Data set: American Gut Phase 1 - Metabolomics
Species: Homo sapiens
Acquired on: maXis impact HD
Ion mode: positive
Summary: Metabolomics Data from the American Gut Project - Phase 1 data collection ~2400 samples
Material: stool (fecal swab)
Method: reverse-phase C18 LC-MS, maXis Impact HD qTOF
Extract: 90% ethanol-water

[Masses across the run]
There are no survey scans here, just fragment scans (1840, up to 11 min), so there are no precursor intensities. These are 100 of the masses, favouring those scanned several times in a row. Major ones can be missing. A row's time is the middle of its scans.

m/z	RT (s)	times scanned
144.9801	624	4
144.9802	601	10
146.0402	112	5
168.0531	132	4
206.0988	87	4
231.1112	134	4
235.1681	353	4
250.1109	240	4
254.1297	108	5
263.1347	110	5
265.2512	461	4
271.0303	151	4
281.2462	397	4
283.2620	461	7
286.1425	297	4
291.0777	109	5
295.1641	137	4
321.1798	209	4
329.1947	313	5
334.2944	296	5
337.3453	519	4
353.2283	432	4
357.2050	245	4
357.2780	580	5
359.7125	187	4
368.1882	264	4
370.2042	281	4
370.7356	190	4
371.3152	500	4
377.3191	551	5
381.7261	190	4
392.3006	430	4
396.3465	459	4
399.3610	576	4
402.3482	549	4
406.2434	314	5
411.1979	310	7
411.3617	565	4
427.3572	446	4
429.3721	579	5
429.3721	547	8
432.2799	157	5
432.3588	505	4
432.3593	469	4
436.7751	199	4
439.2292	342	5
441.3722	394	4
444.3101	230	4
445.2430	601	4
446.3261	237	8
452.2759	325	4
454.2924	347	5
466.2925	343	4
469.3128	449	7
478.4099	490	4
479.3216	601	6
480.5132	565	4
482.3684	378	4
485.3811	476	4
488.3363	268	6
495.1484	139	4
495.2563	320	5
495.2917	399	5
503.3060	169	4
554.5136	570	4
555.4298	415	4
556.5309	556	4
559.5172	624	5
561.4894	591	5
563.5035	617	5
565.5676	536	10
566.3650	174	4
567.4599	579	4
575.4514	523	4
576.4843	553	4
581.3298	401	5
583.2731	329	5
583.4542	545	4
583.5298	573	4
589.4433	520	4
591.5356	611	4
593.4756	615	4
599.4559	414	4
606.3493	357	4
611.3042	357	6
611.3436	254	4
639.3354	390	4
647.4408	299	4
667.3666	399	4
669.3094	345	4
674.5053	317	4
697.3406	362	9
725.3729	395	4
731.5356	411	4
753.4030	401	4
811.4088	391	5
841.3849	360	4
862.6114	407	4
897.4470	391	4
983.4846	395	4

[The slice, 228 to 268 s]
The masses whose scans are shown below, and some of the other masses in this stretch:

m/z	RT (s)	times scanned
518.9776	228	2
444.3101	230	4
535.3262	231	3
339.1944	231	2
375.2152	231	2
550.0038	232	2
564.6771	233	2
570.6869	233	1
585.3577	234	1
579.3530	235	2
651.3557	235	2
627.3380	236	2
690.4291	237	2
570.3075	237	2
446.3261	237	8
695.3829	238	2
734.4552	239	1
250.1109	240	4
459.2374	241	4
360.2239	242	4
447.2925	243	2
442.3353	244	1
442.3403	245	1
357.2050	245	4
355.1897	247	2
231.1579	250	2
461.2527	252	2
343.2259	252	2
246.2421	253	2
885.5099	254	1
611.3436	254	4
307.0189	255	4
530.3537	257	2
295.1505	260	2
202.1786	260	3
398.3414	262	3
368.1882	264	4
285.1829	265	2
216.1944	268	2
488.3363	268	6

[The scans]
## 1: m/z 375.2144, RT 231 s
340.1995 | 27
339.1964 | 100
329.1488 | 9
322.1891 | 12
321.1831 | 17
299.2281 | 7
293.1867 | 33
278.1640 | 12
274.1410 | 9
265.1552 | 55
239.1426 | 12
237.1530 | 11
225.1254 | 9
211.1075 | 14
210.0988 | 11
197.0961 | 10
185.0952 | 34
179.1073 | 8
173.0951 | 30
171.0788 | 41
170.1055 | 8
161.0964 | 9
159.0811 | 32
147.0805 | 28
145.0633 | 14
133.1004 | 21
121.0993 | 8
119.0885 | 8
C22H31O5+; most likely C22H30O5 as [M+H]+. No structure assigned. Estimated probability 0.94. Likely class: Steroids and steroid derivatives.
Assigned peaks:
- 121.0993 = C9H13+
- 133.1004 = C10H13+
- 145.0633 = C10H9O+
- 171.0788 = C12H11O+
- 173.0951 = C12H13O+
- 185.0952 = C13H13O+
- 225.1254 = C16H17O+
- 239.1426 = C17H19O+
- 265.1552 = C19H21O+
- 278.1640 = C20H22O+•
- 293.1867 = C21H25O+
- 321.1831 = C22H25O2+ (3 H2O lost)
- 322.1891 = C22H26O2+•

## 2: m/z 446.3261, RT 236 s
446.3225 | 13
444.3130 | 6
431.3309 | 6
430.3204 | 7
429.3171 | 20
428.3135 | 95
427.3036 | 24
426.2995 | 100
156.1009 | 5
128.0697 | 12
Composition C27H44NO4+; not identified further.

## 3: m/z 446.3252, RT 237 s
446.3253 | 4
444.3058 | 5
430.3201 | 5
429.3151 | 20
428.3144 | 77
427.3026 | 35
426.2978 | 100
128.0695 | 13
Composition C27H44NO4+; not identified further. Estimated probability 1.00.
Assigned peaks:
- 128.0695 = C6H10NO2+
- 428.3144 = C27H42NO3+ (H2O lost)
- 446.3253 = C27H44NO4+ precursor

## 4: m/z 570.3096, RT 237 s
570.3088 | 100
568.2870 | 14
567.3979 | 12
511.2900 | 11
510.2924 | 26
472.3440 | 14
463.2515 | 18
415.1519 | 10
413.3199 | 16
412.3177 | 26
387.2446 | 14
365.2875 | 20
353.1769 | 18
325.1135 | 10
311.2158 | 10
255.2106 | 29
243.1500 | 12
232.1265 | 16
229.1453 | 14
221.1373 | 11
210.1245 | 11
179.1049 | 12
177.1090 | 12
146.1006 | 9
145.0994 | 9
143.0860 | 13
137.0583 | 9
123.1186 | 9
Tentative composition C29H48NO8S+. This scan alone may not settle the call. Estimated probability 0.67.
Assigned peaks:
- 137.0583 = C8H9O2+
- 145.0994 = C11H13+
- 179.1049 = C11H15O2+
- 210.1245 = C12H18O3+•
- 229.1453 = C15H19NO+•
- 232.1265 = C15H20S+•
- 255.2106 = C16H31S+
- 325.1135 = C15H19NO7+•
- 353.1769 = C19H29O4S+
- 365.2875 = C19H41O6+
- 412.3177 = C27H42NO2+
- 463.2515 = C25H37NO7+•
- 511.2900 = C27H45NO6S+•
- 570.3088 = C29H48NO8S+ precursor

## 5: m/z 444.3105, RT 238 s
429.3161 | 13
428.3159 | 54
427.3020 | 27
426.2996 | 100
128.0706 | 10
C27H42NO4+; most likely C27H41NO4 as [M+H]+. No structure assigned. This scan alone may not settle the call. Estimated probability 0.87.
Assigned peaks:
- 128.0706 = C6H10NO2+
- 426.2996 = C27H40NO3+ (H2O lost)

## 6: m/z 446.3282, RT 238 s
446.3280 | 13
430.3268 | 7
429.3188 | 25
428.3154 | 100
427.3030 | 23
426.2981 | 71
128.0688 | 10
Composition C27H44NO4+; not identified further.

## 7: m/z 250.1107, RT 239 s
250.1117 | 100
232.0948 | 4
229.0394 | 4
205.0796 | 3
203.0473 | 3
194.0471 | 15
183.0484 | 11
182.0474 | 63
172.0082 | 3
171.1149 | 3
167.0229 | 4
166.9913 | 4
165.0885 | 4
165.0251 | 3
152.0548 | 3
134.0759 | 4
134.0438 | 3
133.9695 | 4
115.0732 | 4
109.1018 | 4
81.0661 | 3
C11H16N5S+; most likely C11H15N5S as [M+H]+. No structure assigned. This scan alone may not settle the call. Estimated probability 0.83.
Assigned peaks:
- 182.0474 = C6H8N5S+ (C5H8 lost)
- 194.0471 = C7H8N5S+ (C4H8 lost)
- 250.1117 = C11H16N5S+ precursor
Possible structures for C11H15N5S [M+H]+ (probability):
- 49% N-(3-methylbut-2-enyl)-2-methylsulfanyl-7H-purin-6-amine, CSc1nc(NCC=C(C)C)c2[nH]cnc2n1
- 51% something else

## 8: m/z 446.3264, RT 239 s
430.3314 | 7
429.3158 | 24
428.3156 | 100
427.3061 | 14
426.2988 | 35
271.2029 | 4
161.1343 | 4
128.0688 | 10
Composition C27H44NO4+; not identified further. This scan alone may not settle the call.

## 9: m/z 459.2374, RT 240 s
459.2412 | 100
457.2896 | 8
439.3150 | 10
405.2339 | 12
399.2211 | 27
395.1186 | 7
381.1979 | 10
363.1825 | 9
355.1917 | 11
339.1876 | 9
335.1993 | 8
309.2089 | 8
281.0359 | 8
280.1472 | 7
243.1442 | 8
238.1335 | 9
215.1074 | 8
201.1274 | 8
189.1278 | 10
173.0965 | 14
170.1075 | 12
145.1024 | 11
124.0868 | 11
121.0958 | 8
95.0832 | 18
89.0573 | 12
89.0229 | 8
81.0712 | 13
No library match. Formula: undetermined. Small ions: 121.0958 C4H13N2O2+, 89.0229 C3H5O3+.

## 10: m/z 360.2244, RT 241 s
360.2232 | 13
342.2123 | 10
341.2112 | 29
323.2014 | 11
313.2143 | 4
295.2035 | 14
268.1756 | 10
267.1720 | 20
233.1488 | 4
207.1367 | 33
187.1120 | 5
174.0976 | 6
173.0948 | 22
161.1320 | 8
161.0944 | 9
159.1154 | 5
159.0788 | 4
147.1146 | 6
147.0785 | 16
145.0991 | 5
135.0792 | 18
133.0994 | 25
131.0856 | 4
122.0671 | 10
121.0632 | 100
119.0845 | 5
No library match. Formula: undetermined. Small ions: 161.1320 C12H17+, 159.1154 C12H15+, 133.0994 C10H13+, 119.0845 C9H11+.

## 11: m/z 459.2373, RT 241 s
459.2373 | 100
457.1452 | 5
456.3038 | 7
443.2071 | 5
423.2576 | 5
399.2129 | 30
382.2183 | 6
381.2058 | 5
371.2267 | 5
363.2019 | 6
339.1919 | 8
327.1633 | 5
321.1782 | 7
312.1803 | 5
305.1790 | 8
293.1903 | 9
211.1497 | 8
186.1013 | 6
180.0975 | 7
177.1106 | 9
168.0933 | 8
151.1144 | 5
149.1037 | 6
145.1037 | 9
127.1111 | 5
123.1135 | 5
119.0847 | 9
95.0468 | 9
Tentative composition C26H35O7+. This scan alone may not settle the call.

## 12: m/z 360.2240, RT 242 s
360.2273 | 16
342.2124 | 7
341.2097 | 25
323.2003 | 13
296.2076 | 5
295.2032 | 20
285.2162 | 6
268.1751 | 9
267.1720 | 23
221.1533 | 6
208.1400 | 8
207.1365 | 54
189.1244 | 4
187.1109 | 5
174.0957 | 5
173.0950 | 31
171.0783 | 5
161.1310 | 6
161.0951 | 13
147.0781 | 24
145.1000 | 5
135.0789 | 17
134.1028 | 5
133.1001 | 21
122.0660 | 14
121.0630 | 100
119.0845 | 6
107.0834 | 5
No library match. Formula: undetermined. Small ions: 161.1310 C12H17+, 133.1001 C10H13+, 119.0845 C9H11+.

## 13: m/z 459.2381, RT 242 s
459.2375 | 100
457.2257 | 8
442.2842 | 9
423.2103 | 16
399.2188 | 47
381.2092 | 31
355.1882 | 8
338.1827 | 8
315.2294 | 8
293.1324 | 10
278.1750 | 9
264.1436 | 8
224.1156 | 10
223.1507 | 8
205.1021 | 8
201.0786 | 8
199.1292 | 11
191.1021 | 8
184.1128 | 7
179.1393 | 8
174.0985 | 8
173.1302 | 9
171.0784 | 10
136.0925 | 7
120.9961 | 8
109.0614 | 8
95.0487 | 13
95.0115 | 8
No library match. Formula: undetermined. Small ions: 95.0487 C6H7O+, 95.0115 C5H3O2+.

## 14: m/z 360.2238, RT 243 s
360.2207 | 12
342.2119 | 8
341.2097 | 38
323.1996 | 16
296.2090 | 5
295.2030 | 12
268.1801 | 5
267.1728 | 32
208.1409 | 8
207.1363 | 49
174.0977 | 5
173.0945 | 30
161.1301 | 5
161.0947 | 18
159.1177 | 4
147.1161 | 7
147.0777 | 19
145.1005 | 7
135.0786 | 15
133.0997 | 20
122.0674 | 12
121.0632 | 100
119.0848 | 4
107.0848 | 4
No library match. Formula: undetermined. Small ions: 147.1161 C11H15+, 145.1005 C11H13+, 133.0997 C10H13+.

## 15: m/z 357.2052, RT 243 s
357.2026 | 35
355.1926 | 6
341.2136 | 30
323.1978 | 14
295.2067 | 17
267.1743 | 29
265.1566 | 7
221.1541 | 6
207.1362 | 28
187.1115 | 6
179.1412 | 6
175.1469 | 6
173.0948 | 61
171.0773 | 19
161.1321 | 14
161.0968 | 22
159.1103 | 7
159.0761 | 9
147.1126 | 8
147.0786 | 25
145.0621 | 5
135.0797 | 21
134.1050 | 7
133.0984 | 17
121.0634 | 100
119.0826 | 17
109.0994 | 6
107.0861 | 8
C22H29O4+; most likely C22H28O4 as [M+H]+. No structure assigned. This scan alone may not settle the call. Estimated probability 0.78.
Assigned peaks:
- 109.0994 = C8H13+
- 121.0634 = C8H9O+
- 135.0797 = C9H11O+
- 147.0786 = C10H11O+
- 161.1321 = C12H17+
- 173.0948 = C12H13O+
- 175.1469 = C13H19+
- 179.1412 = C12H19O+
- 207.1362 = C13H19O2+
- 265.1566 = C19H21O+ (C3H8O3 lost)
- 357.2026 = C22H29O4+ precursor
Possible structures for C22H28O4 [M+H]+ (probability):
- 12% CC(=O)C1(OC=O)CCC2C3CCC4=CC(=O)C=CC4(C)C3CCC21C
- 8% CC12CC(O)C3(C)C(CCC4=CC(=O)C=CC43C)C1CC=C2C(=O)CO
- 5% CC12C=CC(=O)C=C1CCC1C2CCC2(C)C(C(=O)COC=O)CCC12
- 75% something else

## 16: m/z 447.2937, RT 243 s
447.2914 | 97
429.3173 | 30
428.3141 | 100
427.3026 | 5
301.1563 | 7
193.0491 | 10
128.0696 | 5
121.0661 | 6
Tentative composition C21H44NaO8+. Another ion of the same compound would help confirm this. Much of the strong signal is not assigned to this ion.

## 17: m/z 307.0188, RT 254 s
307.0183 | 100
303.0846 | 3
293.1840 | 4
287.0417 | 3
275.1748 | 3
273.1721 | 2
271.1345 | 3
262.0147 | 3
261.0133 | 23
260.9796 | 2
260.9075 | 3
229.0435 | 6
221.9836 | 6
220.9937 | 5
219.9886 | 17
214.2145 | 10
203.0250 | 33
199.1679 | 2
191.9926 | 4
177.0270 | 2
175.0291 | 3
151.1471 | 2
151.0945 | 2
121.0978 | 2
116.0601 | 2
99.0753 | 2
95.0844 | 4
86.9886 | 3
C13H11N2O3S2+; most likely C13H10N2O3S2 as [M+H]+. No structure assigned. This scan alone may not settle the call. Estimated probability 0.91.
Assigned peaks:
- 86.9886 = C3H3OS+
- 177.0270 = C8H5N2O3+
- 191.9926 = C9H6NS2+
- 203.0250 = C10H7N2OS+
- 261.0133 = C12H9N2OS2+ (CH2O2 lost)
- 307.0183 = C13H11N2O3S2+ precursor
Possible structures for C13H10N2O3S2 [M+H]+ (probability):
- 48% O=C(O)C1CSC(c2csc(-c3ccccc3O)n2)=N1
- 5% C=COc1ccc2nc(C3=NC(C(=O)O)CS3)sc2c1
- 3% O=C(O)C1CSC(C=Cc2nc3ccc(O)cc3s2)=N1
- 44% something else

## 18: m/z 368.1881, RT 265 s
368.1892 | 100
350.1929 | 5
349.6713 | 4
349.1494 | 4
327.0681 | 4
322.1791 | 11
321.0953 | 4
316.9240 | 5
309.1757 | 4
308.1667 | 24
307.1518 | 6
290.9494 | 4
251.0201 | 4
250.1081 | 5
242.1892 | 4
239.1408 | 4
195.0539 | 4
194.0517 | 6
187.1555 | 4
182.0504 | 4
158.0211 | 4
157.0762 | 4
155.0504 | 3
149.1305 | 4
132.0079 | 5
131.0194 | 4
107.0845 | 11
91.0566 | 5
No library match. Formula candidates: C19H30NO4S+, score 0.22. Precursor loses CH2O2 to 322.1791. Small ions: 149.1305 C11H17+, 107.0845 C8H11+.

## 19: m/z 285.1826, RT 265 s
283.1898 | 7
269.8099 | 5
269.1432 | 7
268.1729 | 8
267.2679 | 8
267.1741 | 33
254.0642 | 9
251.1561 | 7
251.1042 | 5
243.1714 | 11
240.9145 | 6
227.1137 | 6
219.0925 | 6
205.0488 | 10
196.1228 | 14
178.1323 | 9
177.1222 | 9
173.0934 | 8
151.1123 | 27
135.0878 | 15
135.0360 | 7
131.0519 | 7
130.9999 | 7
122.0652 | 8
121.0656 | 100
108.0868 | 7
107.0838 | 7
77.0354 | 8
Tentative composition C17H26NaO2+. This scan alone may not settle the call.

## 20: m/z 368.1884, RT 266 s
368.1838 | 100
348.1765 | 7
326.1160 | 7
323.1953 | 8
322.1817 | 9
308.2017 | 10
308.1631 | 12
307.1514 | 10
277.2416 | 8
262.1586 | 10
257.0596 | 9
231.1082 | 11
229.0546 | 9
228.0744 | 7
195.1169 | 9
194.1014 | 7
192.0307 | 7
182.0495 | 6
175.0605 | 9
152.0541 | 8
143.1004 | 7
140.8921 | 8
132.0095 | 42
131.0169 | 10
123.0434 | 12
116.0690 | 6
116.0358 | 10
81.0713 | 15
Tentative composition C19H30NO4S+.

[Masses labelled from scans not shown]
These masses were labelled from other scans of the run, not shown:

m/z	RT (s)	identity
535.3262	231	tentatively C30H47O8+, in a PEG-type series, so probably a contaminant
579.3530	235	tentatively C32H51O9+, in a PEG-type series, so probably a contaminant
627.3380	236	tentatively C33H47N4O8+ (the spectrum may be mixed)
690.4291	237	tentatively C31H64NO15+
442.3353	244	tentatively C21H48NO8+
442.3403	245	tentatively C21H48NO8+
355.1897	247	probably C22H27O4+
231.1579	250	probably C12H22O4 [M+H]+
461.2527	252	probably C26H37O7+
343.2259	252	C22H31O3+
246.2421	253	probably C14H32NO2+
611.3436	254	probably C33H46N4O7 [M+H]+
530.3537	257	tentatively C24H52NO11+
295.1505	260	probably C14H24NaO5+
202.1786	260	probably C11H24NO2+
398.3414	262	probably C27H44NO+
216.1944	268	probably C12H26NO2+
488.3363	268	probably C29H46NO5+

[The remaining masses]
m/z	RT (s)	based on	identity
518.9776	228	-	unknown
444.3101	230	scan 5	probably C27H41NO4 [M+H]+
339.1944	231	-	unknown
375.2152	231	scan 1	probably C22H30O5 [M+H]+
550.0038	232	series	probably an ethoxylated polymer, in a series with steps of C2H4O
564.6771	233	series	probably an ethoxylated polymer, in a series with steps of C2H4O
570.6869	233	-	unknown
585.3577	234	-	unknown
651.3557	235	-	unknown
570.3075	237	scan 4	tentatively C29H48NO8S+
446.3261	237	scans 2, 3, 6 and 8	probably C27H44NO4+
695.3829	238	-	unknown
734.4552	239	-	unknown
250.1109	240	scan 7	probably C11H15N5S [M+H]+
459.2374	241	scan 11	tentatively C26H35O7+
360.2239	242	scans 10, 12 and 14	unknown
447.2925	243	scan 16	tentatively C21H44NaO8+ (the spectrum may be mixed)
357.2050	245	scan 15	probably C22H28O4 [M+H]+
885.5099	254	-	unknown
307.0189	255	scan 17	probably C13H10N2O3S2 [M+H]+
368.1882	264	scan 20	tentatively C19H30NO4S+
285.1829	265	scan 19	tentatively C17H26NaO2+